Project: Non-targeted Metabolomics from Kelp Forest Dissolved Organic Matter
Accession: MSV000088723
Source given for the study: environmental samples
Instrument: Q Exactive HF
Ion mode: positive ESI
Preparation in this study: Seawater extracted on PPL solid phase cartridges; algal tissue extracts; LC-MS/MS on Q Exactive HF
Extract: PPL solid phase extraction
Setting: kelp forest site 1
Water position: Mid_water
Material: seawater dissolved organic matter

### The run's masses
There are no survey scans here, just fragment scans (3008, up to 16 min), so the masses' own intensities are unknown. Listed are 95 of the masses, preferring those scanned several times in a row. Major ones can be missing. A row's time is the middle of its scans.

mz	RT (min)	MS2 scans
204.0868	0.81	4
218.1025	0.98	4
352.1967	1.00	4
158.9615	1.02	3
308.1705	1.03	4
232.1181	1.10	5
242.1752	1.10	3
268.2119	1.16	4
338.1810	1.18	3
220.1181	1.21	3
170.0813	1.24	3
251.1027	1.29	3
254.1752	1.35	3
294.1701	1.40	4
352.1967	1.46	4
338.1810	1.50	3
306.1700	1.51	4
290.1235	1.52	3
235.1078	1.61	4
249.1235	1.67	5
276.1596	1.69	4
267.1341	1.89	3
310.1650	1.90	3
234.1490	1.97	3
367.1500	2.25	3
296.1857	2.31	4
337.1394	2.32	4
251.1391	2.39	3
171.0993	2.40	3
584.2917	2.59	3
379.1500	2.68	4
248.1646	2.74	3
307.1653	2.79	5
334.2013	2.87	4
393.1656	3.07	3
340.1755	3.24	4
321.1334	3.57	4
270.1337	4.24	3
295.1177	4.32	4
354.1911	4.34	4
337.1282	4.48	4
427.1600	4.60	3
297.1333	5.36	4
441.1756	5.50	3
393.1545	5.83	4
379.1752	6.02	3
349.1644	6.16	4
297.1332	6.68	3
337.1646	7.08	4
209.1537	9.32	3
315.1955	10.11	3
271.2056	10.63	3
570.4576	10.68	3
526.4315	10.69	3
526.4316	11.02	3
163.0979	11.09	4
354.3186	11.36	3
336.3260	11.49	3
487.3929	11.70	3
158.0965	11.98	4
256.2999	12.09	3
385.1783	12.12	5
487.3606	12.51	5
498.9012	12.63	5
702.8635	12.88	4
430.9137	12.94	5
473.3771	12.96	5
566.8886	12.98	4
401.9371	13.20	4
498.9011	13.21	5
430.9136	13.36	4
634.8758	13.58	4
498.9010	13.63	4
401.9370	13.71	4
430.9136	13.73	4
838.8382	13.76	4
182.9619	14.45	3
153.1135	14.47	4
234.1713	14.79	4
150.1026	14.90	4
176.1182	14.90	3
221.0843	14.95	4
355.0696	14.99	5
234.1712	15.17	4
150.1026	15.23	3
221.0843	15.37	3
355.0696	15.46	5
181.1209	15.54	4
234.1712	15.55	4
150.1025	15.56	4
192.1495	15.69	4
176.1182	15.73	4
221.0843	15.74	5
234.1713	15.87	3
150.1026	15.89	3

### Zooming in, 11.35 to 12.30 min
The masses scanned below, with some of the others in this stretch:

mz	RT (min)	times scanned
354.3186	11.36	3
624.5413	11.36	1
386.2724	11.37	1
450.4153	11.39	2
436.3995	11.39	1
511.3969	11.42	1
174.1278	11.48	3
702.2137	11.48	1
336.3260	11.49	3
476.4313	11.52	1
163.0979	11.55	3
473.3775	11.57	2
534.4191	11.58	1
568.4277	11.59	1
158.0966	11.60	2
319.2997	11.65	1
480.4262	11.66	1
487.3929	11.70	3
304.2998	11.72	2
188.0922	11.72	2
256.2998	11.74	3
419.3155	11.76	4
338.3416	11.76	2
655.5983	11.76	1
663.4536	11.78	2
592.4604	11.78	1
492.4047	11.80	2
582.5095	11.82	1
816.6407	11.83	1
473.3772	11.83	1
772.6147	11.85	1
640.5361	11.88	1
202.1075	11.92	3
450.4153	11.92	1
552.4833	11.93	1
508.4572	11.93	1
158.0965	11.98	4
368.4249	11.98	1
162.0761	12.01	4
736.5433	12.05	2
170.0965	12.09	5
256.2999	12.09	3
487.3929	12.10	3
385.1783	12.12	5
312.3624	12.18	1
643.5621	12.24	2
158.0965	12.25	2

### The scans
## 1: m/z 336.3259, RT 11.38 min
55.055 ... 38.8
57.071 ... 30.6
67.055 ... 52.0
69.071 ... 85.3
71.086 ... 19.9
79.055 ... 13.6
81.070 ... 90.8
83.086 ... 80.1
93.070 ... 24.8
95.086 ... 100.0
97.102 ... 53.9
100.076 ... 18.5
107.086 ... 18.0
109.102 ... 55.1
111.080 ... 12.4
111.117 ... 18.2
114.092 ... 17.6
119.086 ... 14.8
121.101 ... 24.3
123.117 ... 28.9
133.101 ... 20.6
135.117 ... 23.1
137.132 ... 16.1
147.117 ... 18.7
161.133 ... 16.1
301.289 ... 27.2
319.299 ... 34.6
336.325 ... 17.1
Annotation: Tentatively the lipid FA 22:2 amide (C22H41NO, [M+H]+).
Peak formulas, by exact mass:
  m/z 55.055 C4H7+
  m/z 57.071 C4H9+
  m/z 67.055 C5H7+
  m/z 69.071 C5H9+
  m/z 71.086 C5H11+
  m/z 79.055 C6H7+
  m/z 81.070 C6H9+
  m/z 83.086 C6H11+
  m/z 93.070 C7H9+
  m/z 95.086 C7H11+
  m/z 97.102 C7H13+
  m/z 100.076 C5H10NO+
  m/z 107.086 C8H11+
  m/z 109.102 C8H13+
  m/z 111.080 C7H11O+
  m/z 111.117 C8H15+
  m/z 114.092 C6H12NO+
  m/z 119.086 C9H11+
  m/z 121.101 C9H13+
  m/z 123.117 C9H15+
  m/z 133.101 C10H13+
  m/z 135.117 C10H15+
  m/z 137.132 C10H17+
  m/z 147.117 C11H15+
  m/z 161.133 C12H17+
  m/z 301.289 C22H37+
  m/z 319.299 C22H39O+
  m/z 336.325 C22H42NO+ precursor

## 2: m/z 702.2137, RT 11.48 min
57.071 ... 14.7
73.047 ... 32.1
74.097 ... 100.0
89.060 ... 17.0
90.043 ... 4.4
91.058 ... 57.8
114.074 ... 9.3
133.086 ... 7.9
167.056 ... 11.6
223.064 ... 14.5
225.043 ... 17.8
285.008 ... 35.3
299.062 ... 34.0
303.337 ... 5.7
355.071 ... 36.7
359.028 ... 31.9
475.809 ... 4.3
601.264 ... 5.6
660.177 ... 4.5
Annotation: Reads as siloxane background ion.

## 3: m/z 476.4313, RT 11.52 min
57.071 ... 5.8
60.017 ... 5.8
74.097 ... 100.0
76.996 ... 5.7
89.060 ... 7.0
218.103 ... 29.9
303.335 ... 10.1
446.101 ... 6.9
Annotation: Ion formula probably C27H58NO5+. This scan alone may not settle the call.
Peak formulas, by exact mass:
  m/z 57.071 C4H9+

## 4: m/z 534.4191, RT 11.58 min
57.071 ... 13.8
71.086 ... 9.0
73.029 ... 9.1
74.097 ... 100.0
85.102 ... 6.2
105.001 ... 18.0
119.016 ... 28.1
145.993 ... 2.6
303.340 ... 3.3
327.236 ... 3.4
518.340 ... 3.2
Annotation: Small ions: 85.102 C6H13+, 73.029 C3H5O2+, 71.086 C5H11+. Formula: undetermined. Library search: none.

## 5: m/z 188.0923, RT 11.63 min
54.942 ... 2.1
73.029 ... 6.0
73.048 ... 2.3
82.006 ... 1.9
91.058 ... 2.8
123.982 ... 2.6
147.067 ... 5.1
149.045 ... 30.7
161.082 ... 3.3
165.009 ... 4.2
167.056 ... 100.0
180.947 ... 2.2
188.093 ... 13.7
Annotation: Reads as siloxane background ion.

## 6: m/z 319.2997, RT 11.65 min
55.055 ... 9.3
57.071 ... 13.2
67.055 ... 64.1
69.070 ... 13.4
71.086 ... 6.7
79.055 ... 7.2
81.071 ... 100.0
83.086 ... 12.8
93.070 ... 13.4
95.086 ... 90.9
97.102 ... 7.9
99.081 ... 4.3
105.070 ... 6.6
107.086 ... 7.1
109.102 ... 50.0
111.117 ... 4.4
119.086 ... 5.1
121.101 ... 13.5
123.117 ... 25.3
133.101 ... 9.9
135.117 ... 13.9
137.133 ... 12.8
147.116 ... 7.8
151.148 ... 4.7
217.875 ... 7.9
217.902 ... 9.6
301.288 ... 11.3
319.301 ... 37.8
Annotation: Ion C22H39O+, likely [M+H-H2O]+ of C22H40O2; structure open. Class: Fatty Acyls.
Peak formulas, by exact mass:
  m/z 55.055 C4H7+
  m/z 57.071 C4H9+
  m/z 67.055 C5H7+
  m/z 69.070 C5H9+
  m/z 71.086 C5H11+
  m/z 79.055 C6H7+
  m/z 81.071 C6H9+
  m/z 83.086 C6H11+
  m/z 93.070 C7H9+
  m/z 95.086 C7H11+
  m/z 97.102 C7H13+
  m/z 99.081 C6H11O+
  m/z 105.070 C8H9+
  m/z 107.086 C8H11+
  m/z 109.102 C8H13+
  m/z 111.117 C8H15+
  m/z 119.086 C9H11+
  m/z 121.101 C9H13+
  m/z 123.117 C9H15+
  m/z 133.101 C10H13+
  m/z 135.117 C10H15+
  m/z 137.133 C10H17+
  m/z 147.116 C11H15+
  m/z 151.148 C11H19+
  m/z 319.301 C22H39O+ precursor

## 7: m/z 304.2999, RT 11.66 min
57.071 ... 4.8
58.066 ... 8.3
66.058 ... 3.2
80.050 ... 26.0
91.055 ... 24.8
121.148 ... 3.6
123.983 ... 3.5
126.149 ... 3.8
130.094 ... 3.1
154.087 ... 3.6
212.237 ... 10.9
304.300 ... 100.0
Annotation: [M]+ of C21H38N; a weak lead is Benzododecinium, CCCCCCCCCCCC[N+](C)(C)Cc1ccccc1 or something close to it.
Peak formulas, by exact mass:
  m/z 57.071 C4H9+
  m/z 58.066 C3H8N+
  m/z 80.050 C5H6N+
  m/z 91.055 C7H7+
  m/z 212.237 C14H30N+
  m/z 304.300 C21H38N+ precursor

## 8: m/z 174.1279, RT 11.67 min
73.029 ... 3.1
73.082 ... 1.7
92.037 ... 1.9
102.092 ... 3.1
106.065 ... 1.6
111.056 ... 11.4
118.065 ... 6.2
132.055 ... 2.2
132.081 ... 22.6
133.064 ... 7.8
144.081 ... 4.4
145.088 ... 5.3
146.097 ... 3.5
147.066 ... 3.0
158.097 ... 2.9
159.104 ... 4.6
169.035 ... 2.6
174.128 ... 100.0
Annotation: Likely 2,2,4-Trimethyl-1,2-dihydroquinoline, CC1=CC(C)(C)Nc2ccccc21 (C12H15N, [M+H]+). Class: Quinolines and derivatives.
Structure candidates for C12H15N [M+H]+, most likely first:
  2,2,4-Trimethyl-1,2-dihydroquinoline, CC1=CC(C)(C)Nc2ccccc21 (0.84)
  other (0.16)
Peak formulas, by exact mass:
  m/z 106.065 C7H8N+
  m/z 118.065 C8H8N+
  m/z 132.081 C9H10N+
  m/z 144.081 C10H10N+
  m/z 145.088 C10H11N+•
  m/z 146.097 C10H12N+
  m/z 158.097 C11H12N+
  m/z 159.104 C11H13N+•
  m/z 174.128 C12H16N+ precursor

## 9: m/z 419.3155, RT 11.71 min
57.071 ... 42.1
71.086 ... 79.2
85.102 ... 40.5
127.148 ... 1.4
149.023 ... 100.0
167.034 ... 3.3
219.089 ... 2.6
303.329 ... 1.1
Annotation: Ion C26H43O4+, likely [M+H]+ of C26H42O4; structure open. Class: Benzene and substituted derivatives.
Peak formulas, by exact mass:
  m/z 57.071 C4H9+
  m/z 71.086 C5H11+
  m/z 85.102 C6H13+
  m/z 149.023 C8H5O3+

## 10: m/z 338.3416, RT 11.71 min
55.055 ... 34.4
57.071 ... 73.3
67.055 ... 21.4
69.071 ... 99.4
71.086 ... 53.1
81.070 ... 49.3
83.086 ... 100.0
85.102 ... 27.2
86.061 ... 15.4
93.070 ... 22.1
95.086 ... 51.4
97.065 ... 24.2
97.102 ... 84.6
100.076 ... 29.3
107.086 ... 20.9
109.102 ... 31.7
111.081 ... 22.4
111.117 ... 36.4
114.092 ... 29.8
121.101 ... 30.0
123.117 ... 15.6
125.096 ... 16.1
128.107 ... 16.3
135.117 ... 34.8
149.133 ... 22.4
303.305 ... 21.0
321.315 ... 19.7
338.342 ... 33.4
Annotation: Ion C22H44NO+, likely [M+H]+ of C22H43NO; structure open. Class: Fatty Acyls.
Peak formulas, by exact mass:
  m/z 55.055 C4H7+
  m/z 57.071 C4H9+
  m/z 67.055 C5H7+
  m/z 69.071 C5H9+
  m/z 71.086 C5H11+
  m/z 81.070 C6H9+
  m/z 83.086 C6H11+
  m/z 85.102 C6H13+
  m/z 86.061 C4H8NO+
  m/z 93.070 C7H9+
  m/z 95.086 C7H11+
  m/z 97.065 C6H9O+
  m/z 97.102 C7H13+
  m/z 100.076 C5H10NO+
  m/z 107.086 C8H11+
  m/z 109.102 C8H13+
  m/z 111.081 C7H11O+
  m/z 111.117 C8H15+
  m/z 114.092 C6H12NO+
  m/z 121.101 C9H13+
  m/z 123.117 C9H15+
  m/z 125.096 C8H13O+
  m/z 128.107 C7H14NO+
  m/z 135.117 C10H15+
  m/z 149.133 C11H17+
  m/z 303.305 C22H39+
  m/z 321.315 C22H41O+
  m/z 338.342 C22H44NO+ precursor

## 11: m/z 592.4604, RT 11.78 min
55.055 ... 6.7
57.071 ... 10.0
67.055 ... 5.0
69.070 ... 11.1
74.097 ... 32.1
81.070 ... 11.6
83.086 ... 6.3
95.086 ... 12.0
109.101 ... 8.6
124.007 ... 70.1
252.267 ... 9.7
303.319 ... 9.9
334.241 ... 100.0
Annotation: Ion formula C32H66NO6S+; adduct and structure open.
Peak formulas, by exact mass:
  m/z 55.055 C4H7+
  m/z 57.071 C4H9+
  m/z 67.055 C5H7+
  m/z 69.070 C5H9+
  m/z 74.097 C4H12N+
  m/z 81.070 C6H9+
  m/z 83.086 C6H11+
  m/z 95.086 C7H11+
  m/z 109.101 C8H13+
  m/z 124.007 C2H6NO3S+

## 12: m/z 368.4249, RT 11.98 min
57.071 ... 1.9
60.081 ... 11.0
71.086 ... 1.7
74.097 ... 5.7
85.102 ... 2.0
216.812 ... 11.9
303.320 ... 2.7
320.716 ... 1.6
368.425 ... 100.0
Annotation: Ion formula probably C25H54N+.
Peak formulas, by exact mass:
  m/z 57.071 C4H9+
  m/z 60.081 C3H10N+
  m/z 71.086 C5H11+
  m/z 74.097 C4H12N+
  m/z 85.102 C6H13+
  m/z 368.425 C25H54N+ precursor

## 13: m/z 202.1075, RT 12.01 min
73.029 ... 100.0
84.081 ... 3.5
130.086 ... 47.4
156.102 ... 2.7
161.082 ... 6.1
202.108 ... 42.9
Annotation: Ion formula C9H16NO4+; adduct and structure open. Class: Carboxylic acids and derivatives.
Peak formulas, by exact mass:
  m/z 73.029 C3H5O2+
  m/z 130.086 C6H12NO2+
  m/z 202.108 C9H16NO4+ precursor

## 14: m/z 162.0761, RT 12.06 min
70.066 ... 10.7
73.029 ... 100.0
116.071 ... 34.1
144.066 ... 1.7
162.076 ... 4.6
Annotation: Ion formula C6H12NO4+; adduct and structure open.
Peak formulas, by exact mass:
  m/z 70.066 C4H8N+
  m/z 73.029 C3H5O2+
  m/z 116.071 C5H10NO2+
  m/z 162.076 C6H12NO4+ precursor

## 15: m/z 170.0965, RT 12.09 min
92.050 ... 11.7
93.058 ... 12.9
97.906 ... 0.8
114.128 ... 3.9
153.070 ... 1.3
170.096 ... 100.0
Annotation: Ion formula C12H12N+; adduct and structure open. Class: Benzene and substituted derivatives.
Peak formulas, by exact mass:
  m/z 92.050 C6H6N+
  m/z 93.058 C6H7N+•
  m/z 153.070 C12H9+
  m/z 170.096 C12H12N+ precursor

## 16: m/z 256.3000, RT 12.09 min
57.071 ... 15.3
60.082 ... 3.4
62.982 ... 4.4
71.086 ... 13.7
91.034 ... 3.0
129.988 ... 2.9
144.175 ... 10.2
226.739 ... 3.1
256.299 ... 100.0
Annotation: Ion formula C17H38N+; adduct and structure open. Class: Organonitrogen compounds.
Peak formulas, by exact mass:
  m/z 57.071 C4H9+
  m/z 60.082 C3H10N+
  m/z 71.086 C5H11+
  m/z 144.175 C9H22N+
  m/z 256.299 C17H38N+ precursor

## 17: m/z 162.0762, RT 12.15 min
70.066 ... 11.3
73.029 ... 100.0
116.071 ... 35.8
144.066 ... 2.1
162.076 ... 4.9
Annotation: Ion formula C6H12NO4+; adduct and structure open.
Peak formulas, by exact mass:
  m/z 70.066 C4H8N+
  m/z 73.029 C3H5O2+
  m/z 116.071 C5H10NO2+
  m/z 162.076 C6H12NO4+ precursor

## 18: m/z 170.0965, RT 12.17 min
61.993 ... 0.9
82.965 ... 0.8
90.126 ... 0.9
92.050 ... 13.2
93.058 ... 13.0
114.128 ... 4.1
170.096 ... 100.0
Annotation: Ion formula C12H12N+; adduct and structure open. Class: Benzene and substituted derivatives.
Peak formulas, by exact mass:
  m/z 92.050 C6H6N+
  m/z 93.058 C6H7N+•
  m/z 170.096 C12H12N+ precursor

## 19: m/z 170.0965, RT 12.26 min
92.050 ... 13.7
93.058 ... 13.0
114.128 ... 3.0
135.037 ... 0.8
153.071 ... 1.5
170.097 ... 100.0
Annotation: Ion formula C12H12N+; adduct and structure open. Class: Benzene and substituted derivatives.
Peak formulas, by exact mass:
  m/z 92.050 C6H6N+
  m/z 93.058 C6H7N+•
  m/z 153.071 C12H9+
  m/z 170.097 C12H12N+ precursor

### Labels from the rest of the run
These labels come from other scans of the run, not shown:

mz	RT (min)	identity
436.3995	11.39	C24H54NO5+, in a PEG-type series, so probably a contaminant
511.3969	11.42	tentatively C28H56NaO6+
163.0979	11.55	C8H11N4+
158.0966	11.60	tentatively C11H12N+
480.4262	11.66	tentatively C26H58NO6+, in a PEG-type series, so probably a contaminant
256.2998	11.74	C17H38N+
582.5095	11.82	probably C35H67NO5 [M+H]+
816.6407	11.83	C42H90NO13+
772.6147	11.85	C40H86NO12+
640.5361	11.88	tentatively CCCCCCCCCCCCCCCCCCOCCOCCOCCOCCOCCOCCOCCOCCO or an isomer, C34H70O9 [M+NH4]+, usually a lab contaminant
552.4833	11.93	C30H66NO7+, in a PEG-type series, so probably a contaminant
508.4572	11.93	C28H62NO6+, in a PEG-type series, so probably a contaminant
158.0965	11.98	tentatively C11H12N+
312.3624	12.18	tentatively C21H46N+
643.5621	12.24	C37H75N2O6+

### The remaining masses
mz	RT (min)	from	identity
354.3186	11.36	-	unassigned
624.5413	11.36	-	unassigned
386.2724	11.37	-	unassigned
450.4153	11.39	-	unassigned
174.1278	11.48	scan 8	likely 2,2,4-Trimethyl-1,2-dihydroquinoline, C12H15N [M+H]+, usually a lab contaminant
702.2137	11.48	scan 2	probably a siloxane background ion
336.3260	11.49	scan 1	tentatively FA 22:2 amide, C22H41NO [M+H]+, usually a lab contaminant
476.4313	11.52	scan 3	tentatively C27H58NO5+
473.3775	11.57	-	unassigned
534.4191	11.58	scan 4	unassigned
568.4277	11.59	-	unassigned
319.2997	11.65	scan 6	probably C22H40O2 [M+H-H2O]+
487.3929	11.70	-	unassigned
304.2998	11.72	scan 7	tentatively Benzododecinium or an isomer, C21H38N [M]+, usually a lab contaminant
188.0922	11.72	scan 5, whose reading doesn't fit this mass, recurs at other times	unassigned (perhaps background, or a peak's tail)
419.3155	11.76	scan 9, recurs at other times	probably C26H42O4 [M+H]+ (perhaps background, or a peak's tail)
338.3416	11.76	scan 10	probably C22H43NO [M+H]+
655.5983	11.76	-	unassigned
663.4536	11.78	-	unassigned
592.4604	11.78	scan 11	C32H66NO6S+
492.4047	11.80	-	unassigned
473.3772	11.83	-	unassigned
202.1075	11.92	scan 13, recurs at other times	C9H16NO4+ (perhaps background, or a peak's tail)
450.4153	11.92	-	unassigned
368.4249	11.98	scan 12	tentatively C25H54N+
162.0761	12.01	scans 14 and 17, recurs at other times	C6H12NO4+ (perhaps background, or a peak's tail)
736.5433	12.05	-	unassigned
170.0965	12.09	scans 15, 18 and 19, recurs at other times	C12H12N+ (perhaps background, or a peak's tail)
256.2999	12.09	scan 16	C17H38N+
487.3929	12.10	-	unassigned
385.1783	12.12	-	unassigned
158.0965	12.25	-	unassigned